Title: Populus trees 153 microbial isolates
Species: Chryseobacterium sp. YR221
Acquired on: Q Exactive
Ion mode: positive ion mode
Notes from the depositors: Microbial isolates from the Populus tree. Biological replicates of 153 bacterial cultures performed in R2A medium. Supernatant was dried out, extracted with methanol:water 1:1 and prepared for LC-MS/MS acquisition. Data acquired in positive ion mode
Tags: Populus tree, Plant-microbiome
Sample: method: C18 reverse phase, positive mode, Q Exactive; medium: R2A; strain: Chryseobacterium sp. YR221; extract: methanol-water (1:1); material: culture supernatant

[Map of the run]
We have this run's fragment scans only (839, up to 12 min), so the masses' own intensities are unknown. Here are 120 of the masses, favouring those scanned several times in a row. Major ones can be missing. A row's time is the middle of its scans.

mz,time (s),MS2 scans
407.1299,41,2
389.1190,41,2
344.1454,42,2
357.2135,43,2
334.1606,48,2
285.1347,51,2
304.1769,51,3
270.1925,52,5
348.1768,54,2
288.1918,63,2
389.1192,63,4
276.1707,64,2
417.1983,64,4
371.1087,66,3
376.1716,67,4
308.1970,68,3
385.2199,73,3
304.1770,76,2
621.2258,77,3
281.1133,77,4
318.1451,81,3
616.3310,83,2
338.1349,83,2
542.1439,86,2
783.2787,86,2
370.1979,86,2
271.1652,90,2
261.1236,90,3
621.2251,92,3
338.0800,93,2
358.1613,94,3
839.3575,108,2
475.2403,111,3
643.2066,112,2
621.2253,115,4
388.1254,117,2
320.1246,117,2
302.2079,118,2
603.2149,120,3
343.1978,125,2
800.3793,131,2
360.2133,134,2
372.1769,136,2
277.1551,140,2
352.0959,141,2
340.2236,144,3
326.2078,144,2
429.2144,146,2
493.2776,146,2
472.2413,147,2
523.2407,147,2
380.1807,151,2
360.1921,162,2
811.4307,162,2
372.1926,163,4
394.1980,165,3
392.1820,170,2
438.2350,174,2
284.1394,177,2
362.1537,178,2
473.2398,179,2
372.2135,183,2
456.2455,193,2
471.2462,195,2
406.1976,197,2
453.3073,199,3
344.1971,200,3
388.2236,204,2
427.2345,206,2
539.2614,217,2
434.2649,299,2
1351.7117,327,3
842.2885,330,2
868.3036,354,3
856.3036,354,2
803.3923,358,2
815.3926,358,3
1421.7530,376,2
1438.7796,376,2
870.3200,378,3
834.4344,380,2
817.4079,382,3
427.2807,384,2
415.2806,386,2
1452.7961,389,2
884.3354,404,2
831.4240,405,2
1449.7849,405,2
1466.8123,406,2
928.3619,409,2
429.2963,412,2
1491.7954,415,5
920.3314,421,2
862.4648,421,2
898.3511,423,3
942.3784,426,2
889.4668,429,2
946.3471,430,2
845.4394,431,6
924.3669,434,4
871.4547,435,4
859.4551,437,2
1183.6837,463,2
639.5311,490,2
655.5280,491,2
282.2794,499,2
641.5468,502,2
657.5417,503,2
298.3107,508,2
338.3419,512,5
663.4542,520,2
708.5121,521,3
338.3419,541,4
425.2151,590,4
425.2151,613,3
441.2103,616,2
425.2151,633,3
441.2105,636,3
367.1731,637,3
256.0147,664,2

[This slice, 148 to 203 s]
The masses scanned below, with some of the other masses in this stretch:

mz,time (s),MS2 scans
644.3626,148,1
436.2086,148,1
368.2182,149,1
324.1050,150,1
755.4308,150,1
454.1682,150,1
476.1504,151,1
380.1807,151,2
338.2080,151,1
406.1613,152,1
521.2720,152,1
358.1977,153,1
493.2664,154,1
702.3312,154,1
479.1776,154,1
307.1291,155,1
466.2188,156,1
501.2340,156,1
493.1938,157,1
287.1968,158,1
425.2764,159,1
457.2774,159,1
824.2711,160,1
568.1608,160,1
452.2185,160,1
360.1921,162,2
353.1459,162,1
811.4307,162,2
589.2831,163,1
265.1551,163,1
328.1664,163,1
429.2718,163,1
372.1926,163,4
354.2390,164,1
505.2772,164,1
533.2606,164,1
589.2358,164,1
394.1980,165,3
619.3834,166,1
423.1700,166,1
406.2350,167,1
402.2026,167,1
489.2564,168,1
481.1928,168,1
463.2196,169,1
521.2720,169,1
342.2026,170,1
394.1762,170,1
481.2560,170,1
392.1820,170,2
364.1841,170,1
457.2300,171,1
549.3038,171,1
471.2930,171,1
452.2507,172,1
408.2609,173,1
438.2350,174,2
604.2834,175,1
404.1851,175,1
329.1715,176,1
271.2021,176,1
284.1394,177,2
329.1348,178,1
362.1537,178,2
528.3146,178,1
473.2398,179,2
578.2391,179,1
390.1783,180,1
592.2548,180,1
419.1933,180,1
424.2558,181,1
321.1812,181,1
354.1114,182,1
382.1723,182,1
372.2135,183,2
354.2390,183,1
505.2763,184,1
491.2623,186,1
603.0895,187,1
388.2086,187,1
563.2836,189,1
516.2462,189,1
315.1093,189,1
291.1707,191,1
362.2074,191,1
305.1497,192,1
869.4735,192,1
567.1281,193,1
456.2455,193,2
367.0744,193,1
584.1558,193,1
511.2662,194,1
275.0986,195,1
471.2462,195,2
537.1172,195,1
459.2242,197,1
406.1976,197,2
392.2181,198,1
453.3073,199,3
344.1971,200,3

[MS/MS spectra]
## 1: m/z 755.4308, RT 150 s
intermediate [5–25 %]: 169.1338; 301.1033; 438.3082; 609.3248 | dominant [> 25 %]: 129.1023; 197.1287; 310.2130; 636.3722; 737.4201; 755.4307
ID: Tentative composition C34H59N8O11+.
Peak formulas, by exact mass:
755.4307 C34H59N8O11+ precursor
737.4201 C34H57N8O10+
636.3722 C30H50N7O8+
609.3248 C28H45N6O9+
310.2130 C16H28N3O3+
301.1033 C12H17N2O7+
197.1287 C10H17N2O2+
169.1338 C9H17N2O+
129.1023 C6H13N2O+

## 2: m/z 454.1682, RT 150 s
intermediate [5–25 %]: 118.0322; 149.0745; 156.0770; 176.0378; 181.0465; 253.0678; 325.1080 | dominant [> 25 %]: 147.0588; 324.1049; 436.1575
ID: Precursor loses H2O to 436.1575. By mass alone: 156.0770 C6H10N3O2+. Ranked ion formulas (unconfirmed): C17H32N3O7S2+ 0.12.

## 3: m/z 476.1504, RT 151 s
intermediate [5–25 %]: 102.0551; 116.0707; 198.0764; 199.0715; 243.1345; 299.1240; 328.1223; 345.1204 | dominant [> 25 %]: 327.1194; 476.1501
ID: By mass alone: 116.0707 C5H10NO2+, 102.0551 C4H8NO2+.

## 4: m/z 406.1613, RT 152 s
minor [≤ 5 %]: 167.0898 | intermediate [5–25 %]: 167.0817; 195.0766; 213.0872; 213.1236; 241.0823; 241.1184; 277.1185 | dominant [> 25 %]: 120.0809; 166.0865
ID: Ion formula C19H24N3O7+; adduct and structure open.
Peak formulas, by exact mass:
277.1185 C14H17N2O4+
241.1184 C11H17N2O4+
241.0823 C10H13N2O5+
213.1236 C10H17N2O3+
213.0872 C9H13N2O4+
195.0766 C9H11N2O3+
167.0817 C8H11N2O2+
166.0865 C9H12NO2+
120.0809 C8H10N+

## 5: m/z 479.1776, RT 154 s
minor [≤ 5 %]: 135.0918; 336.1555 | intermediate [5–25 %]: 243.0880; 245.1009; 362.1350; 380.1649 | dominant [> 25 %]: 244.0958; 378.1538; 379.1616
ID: Tentative composition C21H27N4O9+.
Peak formulas, by exact mass:
379.1616 C17H23N4O6+
362.1350 C17H20N3O6+
244.0958 C12H12N4O2+•
243.0880 C12H11N4O2+

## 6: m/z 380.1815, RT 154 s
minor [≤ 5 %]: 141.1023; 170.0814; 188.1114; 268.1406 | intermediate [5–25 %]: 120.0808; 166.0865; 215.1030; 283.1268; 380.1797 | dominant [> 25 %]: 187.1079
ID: Tentatively Asp-Val-Phe, CC(C)C(NC(=O)C(N)CC(=O)O)C(=O)NC(Cc1ccccc1)C(=O)O or a related isomer (C18H25N3O6, [M+H]+).
Peak formulas, by exact mass:
380.1797 C18H26N3O6+ precursor
215.1030 C9H15N2O4+
187.1079 C8H15N2O3+
166.0865 C9H12NO2+
120.0808 C8H10N+

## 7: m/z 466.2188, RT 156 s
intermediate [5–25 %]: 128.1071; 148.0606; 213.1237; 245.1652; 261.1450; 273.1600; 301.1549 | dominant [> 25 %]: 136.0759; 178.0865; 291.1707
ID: Ion C22H32N3O8+, likely [M+H]+ of C22H31N3O8; structure open. Class: Polypeptides.
Peak formulas, by exact mass:
301.1549 C17H21N2O3+
291.1707 C16H23N2O3+
273.1600 C16H21N2O2+
261.1450 C11H21N2O5+
245.1652 C15H21N2O+
213.1237 C10H17N2O3+
178.0865 C10H12NO2+
148.0606 C5H10NO4+
136.0759 C8H10NO+
128.1071 C7H14NO+

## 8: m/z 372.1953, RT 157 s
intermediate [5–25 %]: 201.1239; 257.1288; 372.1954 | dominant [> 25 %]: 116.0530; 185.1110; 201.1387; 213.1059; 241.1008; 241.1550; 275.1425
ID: Ion C17H30N3O4S+, likely [M+H]+ of C17H29N3O4S; structure open. A better scan would help confirm this.
Peak formulas, by exact mass:
372.1954 C17H30N3O4S+ precursor
275.1425 C12H23N2O3S+
257.1288 C15H17N2O2+
241.1550 C12H21N2O3+
241.1008 C11H17N2O2S+
213.1059 C10H17N2OS+
201.1387 C13H17N2+
201.1239 C9H17N2O3+
185.1110 C9H17N2S+
116.0530 C5H10NS+

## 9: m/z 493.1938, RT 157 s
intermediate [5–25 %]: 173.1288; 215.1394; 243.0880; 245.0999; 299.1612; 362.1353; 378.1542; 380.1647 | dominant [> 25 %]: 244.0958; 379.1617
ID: By mass alone: 173.1288 C8H17N2O2+. Ranked ion formulas (unconfirmed): C23H33N4O4S2+ 0.10.

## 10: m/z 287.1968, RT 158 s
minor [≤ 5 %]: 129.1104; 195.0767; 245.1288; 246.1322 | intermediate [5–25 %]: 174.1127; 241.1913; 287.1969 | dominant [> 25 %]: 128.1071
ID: Ion C14H27N2O4+, likely [M+H]+ of C14H26N2O4; structure open. Class: Carboxylic acids and derivatives.
Peak formulas, by exact mass:
287.1969 C14H27N2O4+ precursor
241.1913 C13H25N2O2+
174.1127 C8H16NO3+
128.1071 C7H14NO+

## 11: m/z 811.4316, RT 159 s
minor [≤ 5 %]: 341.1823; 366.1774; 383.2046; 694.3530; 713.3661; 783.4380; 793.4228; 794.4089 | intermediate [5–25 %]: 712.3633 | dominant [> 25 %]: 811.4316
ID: Precursor loses H2O to 793.4228, CO to 783.4380.

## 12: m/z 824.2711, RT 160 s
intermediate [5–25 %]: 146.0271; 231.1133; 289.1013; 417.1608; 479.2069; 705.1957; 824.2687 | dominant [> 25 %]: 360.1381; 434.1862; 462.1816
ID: No confident match or formula.

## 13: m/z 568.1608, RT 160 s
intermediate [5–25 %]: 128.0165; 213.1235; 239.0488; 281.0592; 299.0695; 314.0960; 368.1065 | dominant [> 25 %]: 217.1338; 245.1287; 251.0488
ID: Unknown.

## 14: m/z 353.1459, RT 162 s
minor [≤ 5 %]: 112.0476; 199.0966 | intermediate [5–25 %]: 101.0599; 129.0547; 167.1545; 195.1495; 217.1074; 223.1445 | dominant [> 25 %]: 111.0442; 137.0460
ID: Tentative composition C15H21N4O6+.
Peak formulas, by exact mass:
223.1445 C12H19N2O2+
217.1074 C10H17O5+
195.1495 C11H19N2O+
137.0460 C5H5N4O+
129.0547 C6H9O3+
111.0442 C6H7O2+
101.0599 C5H9O2+

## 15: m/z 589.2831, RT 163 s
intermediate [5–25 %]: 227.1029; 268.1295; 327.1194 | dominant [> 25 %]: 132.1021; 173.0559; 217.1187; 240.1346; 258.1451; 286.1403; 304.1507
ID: Ion C24H41N6O11+, likely [M+H]+ of C24H40N6O11; structure open. Class: Polypeptides.
Peak formulas, by exact mass:
327.1194 C14H19N2O7+
304.1507 C12H22N3O6+
286.1403 C12H20N3O5+
268.1295 C12H18N3O4+
258.1451 C11H20N3O4+
240.1346 C11H18N3O3+
227.1029 C10H15N2O4+
217.1187 C9H17N2O4+
173.0559 C6H9N2O4+
132.1021 C6H14NO2+

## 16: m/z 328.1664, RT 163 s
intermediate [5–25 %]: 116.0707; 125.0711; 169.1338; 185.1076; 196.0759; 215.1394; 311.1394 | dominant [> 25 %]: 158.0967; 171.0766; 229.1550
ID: Ion C18H22N3O3+, likely [M+H]+ of C18H21N3O3; structure open. Class: Harmala alkaloids.
Ranked candidates for C18H21N3O3 [M+H]+:
CC1NC(C(=O)N2CCCC2C(=O)O)Cc2c1[nH]c1ccccc21 (in silico) (17%)
none of these (83%)
Peak formulas, by exact mass:
311.1394 C18H19N2O3+
196.0759 C13H10NO+
185.1076 C12H13N2+
171.0766 C7H11N2O3+
169.1338 C9H17N2O+
158.0967 C11H12N+
125.0711 C6H9N2O+
116.0707 C5H10NO2+

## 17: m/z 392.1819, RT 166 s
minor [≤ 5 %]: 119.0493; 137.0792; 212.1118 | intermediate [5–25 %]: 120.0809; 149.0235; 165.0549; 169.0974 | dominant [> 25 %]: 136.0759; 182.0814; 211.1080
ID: Ion C19H26N3O6+, likely [M+H]+ of C19H25N3O6; structure open.
Peak formulas, by exact mass:
211.1080 C10H15N2O3+
182.0814 C9H12NO3+
169.0974 C8H13N2O2+
165.0549 C9H9O3+
149.0235 C8H5O3+
136.0759 C8H10NO+
120.0809 C8H10N+

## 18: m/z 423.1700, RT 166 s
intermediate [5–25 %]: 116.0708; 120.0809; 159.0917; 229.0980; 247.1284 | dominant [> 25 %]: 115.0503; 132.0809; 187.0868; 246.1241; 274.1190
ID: Tentatively CSCCC(NC(=O)C(Cc1c[nH]c2ccccc12)NC(=O)C(N)CO)C(=O)O or a related isomer (C19H26N4O5S, [M+H]+).
Ranked candidates for C19H26N4O5S [M+H]+:
CSCCC(NC(=O)C(Cc1c[nH]c2ccccc12)NC(=O)C(N)CO)C(=O)O (42%)
none of these (58%)
Peak formulas, by exact mass:
274.1190 C14H16N3O3+
246.1241 C13H16N3O2+
229.0980 C13H13N2O2+
187.0868 C11H11N2O+
159.0917 C10H11N2+
132.0809 C9H10N+
120.0809 C8H10N+
116.0708 C5H10NO2+
115.0503 C4H7N2O2+

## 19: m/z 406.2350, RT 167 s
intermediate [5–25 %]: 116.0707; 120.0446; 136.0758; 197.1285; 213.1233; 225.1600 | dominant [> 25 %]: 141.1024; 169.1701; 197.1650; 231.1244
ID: Ion C21H32N3O5+, likely [M+H]+ of C21H31N3O5; structure open.
Peak formulas, by exact mass:
225.1600 C12H21N2O2+
213.1233 C10H17N2O3+
197.1650 C11H21N2O+
197.1285 C10H17N2O2+
169.1701 C10H21N2+
141.1024 C7H13N2O+
136.0758 C8H10NO+
120.0446 C7H6NO+
116.0707 C5H10NO2+

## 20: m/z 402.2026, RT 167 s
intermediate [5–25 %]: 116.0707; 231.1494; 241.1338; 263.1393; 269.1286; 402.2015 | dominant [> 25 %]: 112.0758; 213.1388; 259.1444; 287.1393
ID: Ion C21H28N3O5+, likely [M+H]+ of C21H27N3O5; structure open.
Peak formulas, by exact mass:
402.2015 C21H28N3O5+ precursor
287.1393 C16H19N2O3+
269.1286 C16H17N2O2+
263.1393 C14H19N2O3+
259.1444 C15H19N2O2+
241.1338 C15H17N2O+
231.1494 C14H19N2O+
213.1388 C14H17N2+
116.0707 C5H10NO2+
112.0758 C6H10NO+

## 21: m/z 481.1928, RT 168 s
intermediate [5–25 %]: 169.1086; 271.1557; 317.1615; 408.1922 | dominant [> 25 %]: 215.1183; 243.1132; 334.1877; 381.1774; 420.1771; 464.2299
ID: By mass alone: 169.1086 C7H13N4O+. Ranked ion formulas (unconfirmed): C21H29N4O9+ 0.18.

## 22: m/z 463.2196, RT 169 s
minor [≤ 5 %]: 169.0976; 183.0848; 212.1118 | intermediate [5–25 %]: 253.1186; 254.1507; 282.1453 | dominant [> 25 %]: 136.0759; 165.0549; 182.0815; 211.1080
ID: Tentative composition C22H31N4O7+.
Peak formulas, by exact mass:
282.1453 C13H20N3O4+
254.1507 C12H20N3O3+
253.1186 C12H17N2O4+
211.1080 C10H15N2O3+
182.0815 C9H12NO3+
165.0549 C9H9O3+
136.0759 C8H10NO+

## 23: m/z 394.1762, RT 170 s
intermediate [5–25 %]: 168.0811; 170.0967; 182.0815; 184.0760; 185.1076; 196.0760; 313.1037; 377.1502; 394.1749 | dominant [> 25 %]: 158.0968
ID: Ion C22H24N3O4+, likely [M+H]+ of C22H23N3O4; structure open.
Ranked candidates for C22H23N3O4 [M+H]+:
CC1NC(C(=O)NC(Cc2ccc(O)cc2)C(=O)O)Cc2c1[nH]c1ccccc21 (in silico) (16%)
none of these (84%)
Peak formulas, by exact mass:
394.1749 C22H24N3O4+ precursor
377.1502 C22H21N2O4+
196.0760 C13H10NO+
185.1076 C12H13N2+
184.0760 C12H10NO+
182.0815 C9H12NO3+
170.0967 C12H12N+
168.0811 C12H10N+
158.0968 C11H12N+

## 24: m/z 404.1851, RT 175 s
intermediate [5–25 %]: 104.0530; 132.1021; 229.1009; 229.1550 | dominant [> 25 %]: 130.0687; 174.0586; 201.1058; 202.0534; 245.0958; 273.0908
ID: Ion C17H30N3O6S+, likely [M+H]+ of C17H29N3O6S; structure open. Class: Carboxylic acids and derivatives.
Peak formulas, by exact mass:
273.0908 C11H17N2O4S+
245.0958 C10H17N2O3S+
229.1550 C11H21N2O3+
229.1009 C10H17N2O2S+
202.0534 C8H12NO3S+
201.1058 C9H17N2OS+
174.0586 C7H12NO2S+
132.1021 C6H14NO2+
130.0687 C6H12NS+
104.0530 C4H10NS+

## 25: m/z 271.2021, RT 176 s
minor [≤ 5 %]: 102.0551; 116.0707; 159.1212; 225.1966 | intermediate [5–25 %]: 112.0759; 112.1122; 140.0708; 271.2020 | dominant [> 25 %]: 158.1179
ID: Ion C14H27N2O3+, likely [M+H]+ of C14H26N2O3; structure open. Class: Carboxylic acids and derivatives.
Ranked candidates for C14H26N2O3 [M+H]+:
CC(C)CC(NC(C)C(=O)NC1CCCC1)C(=O)O (43%)
CC(C)CC(NC(C)C(=O)N1CCCCC1)C(=O)O (7%)
none of these (50%)
Peak formulas, by exact mass:
271.2020 C14H27N2O3+ precursor
158.1179 C8H16NO2+
140.0708 C7H10NO2+
112.1122 C7H14N+
112.0759 C6H10NO+

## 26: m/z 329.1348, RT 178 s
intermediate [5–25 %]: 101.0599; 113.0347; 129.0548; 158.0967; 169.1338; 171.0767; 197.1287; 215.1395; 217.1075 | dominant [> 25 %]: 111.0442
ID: Tentative composition C14H21N2O7+.
Peak formulas, by exact mass:
217.1075 C10H17O5+
215.1395 C10H19N2O3+
197.1287 C10H17N2O2+
171.0767 C7H11N2O3+
169.1338 C9H17N2O+
158.0967 C11H12N+
129.0548 C6H9O3+
113.0347 C4H5N2O2+
111.0442 C6H7O2+
101.0599 C5H9O2+

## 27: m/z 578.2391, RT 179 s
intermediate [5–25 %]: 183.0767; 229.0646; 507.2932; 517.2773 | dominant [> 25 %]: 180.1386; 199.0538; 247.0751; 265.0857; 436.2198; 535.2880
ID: No annotation.

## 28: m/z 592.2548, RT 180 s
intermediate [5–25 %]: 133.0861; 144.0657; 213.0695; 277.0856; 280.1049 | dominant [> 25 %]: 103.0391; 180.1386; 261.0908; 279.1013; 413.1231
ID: By mass alone: 144.0657 C6H10NO3+, 133.0861 C6H13O3+, 103.0391 C4H7O3+.

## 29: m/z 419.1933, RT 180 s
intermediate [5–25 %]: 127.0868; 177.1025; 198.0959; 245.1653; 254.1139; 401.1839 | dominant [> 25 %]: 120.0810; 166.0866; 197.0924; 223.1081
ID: Ion C20H27N4O6+, likely [M+H]+ of C20H26N4O6; structure open.
Peak formulas, by exact mass:
401.1839 C20H25N4O5+
254.1139 C11H16N3O4+
245.1653 C15H21N2O+
223.1081 C11H15N2O3+
197.0924 C9H13N2O3+
177.1025 C10H13N2O+
166.0866 C9H12NO2+
127.0868 C6H11N2O+
120.0810 C8H10N+

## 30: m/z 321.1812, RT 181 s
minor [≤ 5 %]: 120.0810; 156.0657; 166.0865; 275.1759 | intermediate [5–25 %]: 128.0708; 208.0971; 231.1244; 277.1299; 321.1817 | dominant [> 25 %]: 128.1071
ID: Ion C17H25N2O4+, likely [M+H]+ of C17H24N2O4; structure open. Class: Carboxylic acids and derivatives.
Peak formulas, by exact mass:
321.1817 C17H25N2O4+ precursor
275.1759 C16H23N2O2+
208.0971 C11H14NO3+
128.1071 C7H14NO+
128.0708 C6H10NO2+

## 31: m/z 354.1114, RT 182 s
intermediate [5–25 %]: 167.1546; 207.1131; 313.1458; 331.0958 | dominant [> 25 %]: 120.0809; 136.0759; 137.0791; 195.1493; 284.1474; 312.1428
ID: By mass alone: 136.0759 C8H10NO+, 120.0809 C8H10N+.

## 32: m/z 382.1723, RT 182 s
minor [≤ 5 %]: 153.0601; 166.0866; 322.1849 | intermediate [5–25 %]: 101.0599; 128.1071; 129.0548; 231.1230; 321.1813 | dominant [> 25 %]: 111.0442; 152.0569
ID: Tentative composition C16H24N5O6+.
Peak formulas, by exact mass:
231.1230 C11H19O5+
152.0569 C5H6N5O+
129.0548 C6H9O3+
128.1071 C7H14NO+
111.0442 C6H7O2+
101.0599 C5H9O2+

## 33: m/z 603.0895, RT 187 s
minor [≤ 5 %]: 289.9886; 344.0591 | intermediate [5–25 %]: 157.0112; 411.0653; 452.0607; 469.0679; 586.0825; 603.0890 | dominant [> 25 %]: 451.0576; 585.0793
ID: C19H22BrF2N10O6+ fits the precursor's mass; [M+H]+ of C19H21BrF2N10O6. Structure not assigned.
Peak formulas, by exact mass:
603.0890 C19H22BrF2N10O6+ precursor
585.0793 C19H20BrF2N10O5+

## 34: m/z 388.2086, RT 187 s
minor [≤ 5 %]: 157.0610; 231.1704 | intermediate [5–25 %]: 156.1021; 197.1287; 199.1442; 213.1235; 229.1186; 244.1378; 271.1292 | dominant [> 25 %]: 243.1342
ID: Ion C17H30N3O7+, likely [M+H]+ of C17H29N3O7; structure open.
Peak formulas, by exact mass:
271.1292 C12H19N2O5+
243.1342 C11H19N2O4+
231.1704 C11H23N2O3+
229.1186 C10H17N2O4+
213.1235 C10H17N2O3+
199.1442 C10H19N2O2+
197.1287 C10H17N2O2+
157.0610 C6H9N2O3+
156.1021 C8H14NO2+

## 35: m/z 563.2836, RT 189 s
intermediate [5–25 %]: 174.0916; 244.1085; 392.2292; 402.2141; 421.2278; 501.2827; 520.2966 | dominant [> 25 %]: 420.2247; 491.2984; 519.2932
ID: Tentative composition C29H40N4NaO6+. Another ion of the same compound would help confirm this.
Peak formulas, by exact mass:
519.2932 C28H40N4NaO4+
501.2827 C28H38N4NaO3+
491.2984 C27H40N4NaO3+
420.2247 C23H31N3NaO3+
402.2141 C23H29N3NaO2+
392.2292 C19H33N2NaO5+•
244.1085 C13H14N3O2+
174.0916 C11H12NO+

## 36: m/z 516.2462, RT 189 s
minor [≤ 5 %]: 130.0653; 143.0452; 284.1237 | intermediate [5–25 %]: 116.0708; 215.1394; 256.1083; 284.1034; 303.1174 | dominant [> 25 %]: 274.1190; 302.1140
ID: Ion C25H34N5O7+, likely [M+H]+ of C25H33N5O7; structure open. Class: Polypeptides.
Ranked candidates for C25H33N5O7 [M+H]+:
CC(C)C(NC(=O)C(Cc1c[nH]c2ccccc12)NC(=O)C(N)CC(=O)O)C(=O)N1CCCC1C(=O)O (in silico) (22%)
none of these (78%)
Peak formulas, by exact mass:
302.1140 C15H16N3O4+
284.1034 C15H14N3O3+
274.1190 C14H16N3O3+
256.1083 C14H14N3O2+
215.1394 C10H19N2O3+
143.0452 C5H7N2O3+
116.0708 C5H10NO2+

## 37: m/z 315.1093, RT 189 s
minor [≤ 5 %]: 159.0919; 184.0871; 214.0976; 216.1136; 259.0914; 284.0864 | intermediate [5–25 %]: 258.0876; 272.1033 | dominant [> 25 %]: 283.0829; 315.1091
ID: Ion C15H15N4O4+, likely [M+H]+ of C15H14N4O4; structure open. Class: Pteridines and derivatives.
Peak formulas, by exact mass:
315.1091 C15H15N4O4+ precursor
283.0829 C14H11N4O3+
272.1033 C14H14N3O3+
258.0876 C13H12N3O3+
216.1136 C12H14N3O+
214.0976 C12H12N3O+
184.0871 C11H10N3+
159.0919 C10H11N2+

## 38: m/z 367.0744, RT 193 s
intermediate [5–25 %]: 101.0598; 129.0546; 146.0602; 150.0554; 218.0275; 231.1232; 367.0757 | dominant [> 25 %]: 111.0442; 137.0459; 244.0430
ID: By mass alone: 137.0459 C5H5N4O+, 129.0546 C6H9O3+, 111.0442 C6H7O2+, 101.0598 C5H9O2+. Ranked ion formulas (unconfirmed): C11H19N4O6S2+ 0.12.

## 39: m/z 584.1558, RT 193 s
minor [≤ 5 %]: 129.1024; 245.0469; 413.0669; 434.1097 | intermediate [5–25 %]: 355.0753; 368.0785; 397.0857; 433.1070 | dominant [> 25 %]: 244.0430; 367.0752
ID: Unassigned.

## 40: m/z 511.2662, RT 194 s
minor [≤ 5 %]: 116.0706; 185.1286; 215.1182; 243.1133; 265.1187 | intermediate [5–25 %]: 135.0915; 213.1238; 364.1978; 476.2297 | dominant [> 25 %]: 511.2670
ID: Tentative composition C26H35N6O5+.
Peak formulas, by exact mass:
511.2670 C26H35N6O5+ precursor
476.2297 C26H30N5O4+
364.1978 C17H26N5O4+
265.1187 C13H17N2O4+
243.1133 C14H15N2O2+
215.1182 C13H15N2O+
213.1238 C10H17N2O3+
185.1286 C9H17N2O2+
135.0915 C8H11N2+
116.0706 C5H10NO2+

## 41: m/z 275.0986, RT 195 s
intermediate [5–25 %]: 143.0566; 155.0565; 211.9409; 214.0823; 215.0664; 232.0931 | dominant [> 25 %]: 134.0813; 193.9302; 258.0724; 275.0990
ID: Tentative composition C9H15N4O6+.
Peak formulas, by exact mass:
275.0990 C9H15N4O6+ precursor
258.0724 C9H12N3O6+
232.0931 C8H14N3O5+
215.0664 C8H11N2O5+
214.0823 C8H12N3O4+
155.0565 C5H7N4O2+
143.0566 C4H7N4O2+
134.0813 C5H12NO3+

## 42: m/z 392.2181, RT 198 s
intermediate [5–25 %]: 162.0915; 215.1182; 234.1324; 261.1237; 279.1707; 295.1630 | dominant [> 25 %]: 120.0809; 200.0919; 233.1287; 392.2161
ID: Ion C20H30N3O5+, likely [M+H]+ of C20H29N3O5; structure open.
Peak formulas, by exact mass:
392.2161 C20H30N3O5+ precursor
279.1707 C15H23N2O3+
261.1237 C14H17N2O3+
233.1287 C13H17N2O2+
215.1182 C13H15N2O+
200.0919 C9H14NO4+
162.0915 C10H12NO+
120.0809 C8H10N+

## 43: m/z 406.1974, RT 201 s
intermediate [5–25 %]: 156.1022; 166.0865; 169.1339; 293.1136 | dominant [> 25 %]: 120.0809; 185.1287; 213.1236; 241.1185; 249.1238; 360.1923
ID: Ion C20H28N3O6+, likely [M+H]+ of C20H27N3O6; structure open.
Peak formulas, by exact mass:
360.1923 C19H26N3O4+
293.1136 C14H17N2O5+
249.1238 C13H17N2O3+
241.1185 C11H17N2O4+
213.1236 C10H17N2O3+
185.1287 C9H17N2O2+
169.1339 C9H17N2O+
166.0865 C9H12NO2+
156.1022 C8H14NO2+
120.0809 C8H10N+

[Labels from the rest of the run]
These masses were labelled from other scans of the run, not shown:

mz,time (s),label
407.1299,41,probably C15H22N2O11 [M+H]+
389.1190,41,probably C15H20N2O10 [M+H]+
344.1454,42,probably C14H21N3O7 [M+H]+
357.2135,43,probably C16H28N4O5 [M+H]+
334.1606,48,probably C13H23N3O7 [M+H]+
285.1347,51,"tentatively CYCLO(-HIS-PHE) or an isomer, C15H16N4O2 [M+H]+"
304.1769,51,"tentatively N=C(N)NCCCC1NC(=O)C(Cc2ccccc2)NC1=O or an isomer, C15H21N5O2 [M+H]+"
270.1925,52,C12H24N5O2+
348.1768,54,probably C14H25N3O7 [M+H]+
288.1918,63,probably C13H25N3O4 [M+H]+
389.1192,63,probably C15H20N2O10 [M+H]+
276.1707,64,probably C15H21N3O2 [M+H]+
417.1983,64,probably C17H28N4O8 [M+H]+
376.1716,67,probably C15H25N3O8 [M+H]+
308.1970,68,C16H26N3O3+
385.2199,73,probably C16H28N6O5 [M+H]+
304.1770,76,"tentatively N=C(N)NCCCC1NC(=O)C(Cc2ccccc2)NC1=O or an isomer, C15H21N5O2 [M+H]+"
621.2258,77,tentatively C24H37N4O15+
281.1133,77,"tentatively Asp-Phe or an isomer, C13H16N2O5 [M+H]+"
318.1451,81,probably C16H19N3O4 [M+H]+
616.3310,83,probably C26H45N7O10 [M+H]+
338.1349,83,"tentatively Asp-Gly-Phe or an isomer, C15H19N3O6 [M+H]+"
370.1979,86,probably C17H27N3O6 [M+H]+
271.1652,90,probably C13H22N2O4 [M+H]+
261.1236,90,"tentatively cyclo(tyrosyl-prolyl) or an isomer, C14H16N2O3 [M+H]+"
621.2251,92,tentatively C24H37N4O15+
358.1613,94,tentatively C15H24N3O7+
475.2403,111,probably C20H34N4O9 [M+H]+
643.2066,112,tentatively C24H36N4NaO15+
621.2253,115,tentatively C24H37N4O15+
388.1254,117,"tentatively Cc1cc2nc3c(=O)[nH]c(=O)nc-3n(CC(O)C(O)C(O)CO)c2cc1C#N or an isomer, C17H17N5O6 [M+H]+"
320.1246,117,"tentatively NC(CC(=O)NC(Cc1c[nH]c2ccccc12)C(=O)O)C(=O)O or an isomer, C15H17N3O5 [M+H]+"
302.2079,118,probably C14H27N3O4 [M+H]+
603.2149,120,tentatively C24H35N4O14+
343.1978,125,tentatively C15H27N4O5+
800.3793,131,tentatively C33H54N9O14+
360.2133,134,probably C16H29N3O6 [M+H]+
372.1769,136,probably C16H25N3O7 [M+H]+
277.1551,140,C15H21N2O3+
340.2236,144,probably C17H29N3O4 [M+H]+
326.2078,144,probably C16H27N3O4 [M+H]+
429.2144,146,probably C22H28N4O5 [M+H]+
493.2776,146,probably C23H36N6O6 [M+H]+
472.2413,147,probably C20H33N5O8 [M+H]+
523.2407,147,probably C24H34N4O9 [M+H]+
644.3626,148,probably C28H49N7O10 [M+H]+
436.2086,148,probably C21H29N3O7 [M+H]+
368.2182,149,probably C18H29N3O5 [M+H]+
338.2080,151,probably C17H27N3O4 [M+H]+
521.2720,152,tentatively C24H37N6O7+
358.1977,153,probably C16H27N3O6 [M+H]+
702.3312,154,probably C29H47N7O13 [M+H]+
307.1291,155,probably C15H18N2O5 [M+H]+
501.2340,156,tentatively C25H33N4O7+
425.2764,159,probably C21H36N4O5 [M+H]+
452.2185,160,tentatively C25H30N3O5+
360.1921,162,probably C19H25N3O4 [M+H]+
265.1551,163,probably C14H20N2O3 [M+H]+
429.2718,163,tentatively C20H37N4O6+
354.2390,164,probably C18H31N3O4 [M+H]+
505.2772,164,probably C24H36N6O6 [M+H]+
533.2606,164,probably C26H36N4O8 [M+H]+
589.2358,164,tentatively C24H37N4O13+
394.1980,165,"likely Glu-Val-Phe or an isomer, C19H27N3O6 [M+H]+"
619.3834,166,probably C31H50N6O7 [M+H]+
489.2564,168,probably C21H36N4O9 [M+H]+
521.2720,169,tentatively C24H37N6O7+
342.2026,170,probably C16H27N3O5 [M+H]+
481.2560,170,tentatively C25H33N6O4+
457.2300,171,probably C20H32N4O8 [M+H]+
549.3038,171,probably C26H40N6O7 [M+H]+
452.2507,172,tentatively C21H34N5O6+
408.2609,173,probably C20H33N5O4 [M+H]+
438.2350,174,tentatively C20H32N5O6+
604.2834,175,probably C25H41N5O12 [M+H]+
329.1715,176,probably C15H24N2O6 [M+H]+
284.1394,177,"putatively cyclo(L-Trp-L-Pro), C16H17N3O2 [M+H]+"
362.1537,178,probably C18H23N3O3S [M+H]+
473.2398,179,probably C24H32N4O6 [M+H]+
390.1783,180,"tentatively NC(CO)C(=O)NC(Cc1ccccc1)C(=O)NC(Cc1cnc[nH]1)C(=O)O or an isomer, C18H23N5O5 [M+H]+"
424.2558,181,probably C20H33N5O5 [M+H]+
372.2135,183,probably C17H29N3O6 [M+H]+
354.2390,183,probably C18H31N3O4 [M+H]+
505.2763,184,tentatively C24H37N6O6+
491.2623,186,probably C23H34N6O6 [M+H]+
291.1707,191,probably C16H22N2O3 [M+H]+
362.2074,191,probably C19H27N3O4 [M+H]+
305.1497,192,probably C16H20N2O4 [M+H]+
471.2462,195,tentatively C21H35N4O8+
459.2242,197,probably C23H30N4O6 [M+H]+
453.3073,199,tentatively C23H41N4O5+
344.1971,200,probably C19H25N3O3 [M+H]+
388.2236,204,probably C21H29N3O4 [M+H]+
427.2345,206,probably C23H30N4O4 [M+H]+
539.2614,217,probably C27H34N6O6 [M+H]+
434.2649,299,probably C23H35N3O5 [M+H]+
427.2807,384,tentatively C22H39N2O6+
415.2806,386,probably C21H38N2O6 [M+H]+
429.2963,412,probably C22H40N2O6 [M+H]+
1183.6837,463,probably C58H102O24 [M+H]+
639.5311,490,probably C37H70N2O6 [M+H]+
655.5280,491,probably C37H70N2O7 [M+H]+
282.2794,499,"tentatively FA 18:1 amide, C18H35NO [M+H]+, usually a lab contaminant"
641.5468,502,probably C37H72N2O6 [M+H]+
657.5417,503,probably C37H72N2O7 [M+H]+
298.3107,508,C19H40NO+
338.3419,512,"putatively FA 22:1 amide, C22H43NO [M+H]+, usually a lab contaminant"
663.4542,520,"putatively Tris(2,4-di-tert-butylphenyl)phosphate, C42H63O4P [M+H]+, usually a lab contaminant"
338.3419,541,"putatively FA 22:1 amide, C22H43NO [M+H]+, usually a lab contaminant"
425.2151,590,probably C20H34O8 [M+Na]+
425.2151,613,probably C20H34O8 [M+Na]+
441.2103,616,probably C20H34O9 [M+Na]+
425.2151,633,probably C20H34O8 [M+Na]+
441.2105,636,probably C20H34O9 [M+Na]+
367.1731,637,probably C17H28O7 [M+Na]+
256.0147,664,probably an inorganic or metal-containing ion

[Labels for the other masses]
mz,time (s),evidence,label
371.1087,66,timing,probably [M+H-H2O]+ of the molecule that gives 389.1192 (C15H20N2O10)
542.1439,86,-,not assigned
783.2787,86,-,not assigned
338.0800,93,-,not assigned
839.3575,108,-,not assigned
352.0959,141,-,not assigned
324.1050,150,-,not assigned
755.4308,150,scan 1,tentatively C34H59N8O11+
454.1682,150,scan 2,not assigned
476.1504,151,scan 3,not assigned
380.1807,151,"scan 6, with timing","tentatively Asp-Val-Phe or an isomer, C18H25N3O6 [M+H]+, though it may just be [M+Na]+ of the molecule that gives 358.1977 (C16H27N3O6)"
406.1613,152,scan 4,C19H24N3O7+
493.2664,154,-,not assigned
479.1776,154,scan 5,tentatively C21H27N4O9+
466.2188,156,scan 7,probably C22H31N3O8 [M+H]+
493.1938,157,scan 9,not assigned
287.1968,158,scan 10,probably C14H26N2O4 [M+H]+
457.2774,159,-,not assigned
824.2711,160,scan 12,not assigned
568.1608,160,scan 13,not assigned
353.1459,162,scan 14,tentatively C15H21N4O6+
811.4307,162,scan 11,not assigned
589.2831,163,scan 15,probably C24H40N6O11 [M+H]+
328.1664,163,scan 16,probably C18H21N3O3 [M+H]+
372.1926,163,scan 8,probably C17H29N3O4S [M+H]+
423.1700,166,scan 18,"tentatively CSCCC(NC(=O)C(Cc1c[nH]c2ccccc12)NC(=O)C(N)CO)C(=O)O or an isomer, C19H26N4O5S [M+H]+"
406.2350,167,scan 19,probably C21H31N3O5 [M+H]+
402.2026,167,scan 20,probably C21H27N3O5 [M+H]+
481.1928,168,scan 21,not assigned
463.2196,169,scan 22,tentatively C22H31N4O7+
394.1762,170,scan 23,probably C22H23N3O4 [M+H]+
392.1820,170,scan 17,probably C19H25N3O6 [M+H]+
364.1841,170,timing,probably [M+Na]+ of the molecule that gives 342.2026 (C16H27N3O5)
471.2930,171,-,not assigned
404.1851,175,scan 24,probably C17H29N3O6S [M+H]+
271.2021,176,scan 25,probably C14H26N2O3 [M+H]+
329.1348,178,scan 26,tentatively C14H21N2O7+
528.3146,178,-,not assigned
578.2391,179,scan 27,not assigned
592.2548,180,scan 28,not assigned
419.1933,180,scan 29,probably C20H26N4O6 [M+H]+
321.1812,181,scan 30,probably C17H24N2O4 [M+H]+
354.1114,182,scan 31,not assigned
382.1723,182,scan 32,tentatively C16H24N5O6+
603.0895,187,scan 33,probably C19H21BrF2N10O6 [M+H]+
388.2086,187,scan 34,probably C17H29N3O7 [M+H]+
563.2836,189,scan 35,tentatively C29H40N4NaO6+
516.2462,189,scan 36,probably C25H33N5O7 [M+H]+
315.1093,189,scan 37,probably C15H14N4O4 [M+H]+
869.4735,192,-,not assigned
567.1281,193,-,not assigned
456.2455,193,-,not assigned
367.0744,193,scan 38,not assigned
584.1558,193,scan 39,not assigned
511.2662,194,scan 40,tentatively C26H35N6O5+
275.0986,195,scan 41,tentatively C9H15N4O6+
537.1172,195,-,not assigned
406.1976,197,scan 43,probably C20H27N3O6 [M+H]+
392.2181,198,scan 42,probably C20H29N3O5 [M+H]+
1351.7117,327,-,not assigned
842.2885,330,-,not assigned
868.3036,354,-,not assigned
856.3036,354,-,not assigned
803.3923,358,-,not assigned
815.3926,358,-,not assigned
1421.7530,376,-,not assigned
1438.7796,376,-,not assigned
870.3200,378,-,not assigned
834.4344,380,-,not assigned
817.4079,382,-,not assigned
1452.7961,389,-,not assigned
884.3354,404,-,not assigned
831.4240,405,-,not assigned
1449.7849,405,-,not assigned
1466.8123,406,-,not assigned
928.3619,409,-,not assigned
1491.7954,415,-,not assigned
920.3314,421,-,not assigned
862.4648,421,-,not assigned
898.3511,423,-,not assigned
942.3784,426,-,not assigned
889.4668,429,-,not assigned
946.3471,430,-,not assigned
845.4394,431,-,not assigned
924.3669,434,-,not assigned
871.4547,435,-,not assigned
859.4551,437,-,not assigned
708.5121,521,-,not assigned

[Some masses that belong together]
- At 63 s, 2 masses probably come from one molecule, C15H20N2O10: 389.1192 [M+H]+ and 371.1087 [M+H-H2O]+.
- At 170 s, 2 masses probably come from one molecule, C16H27N3O5: 342.2026 [M+H]+ and 364.1841 [M+Na]+.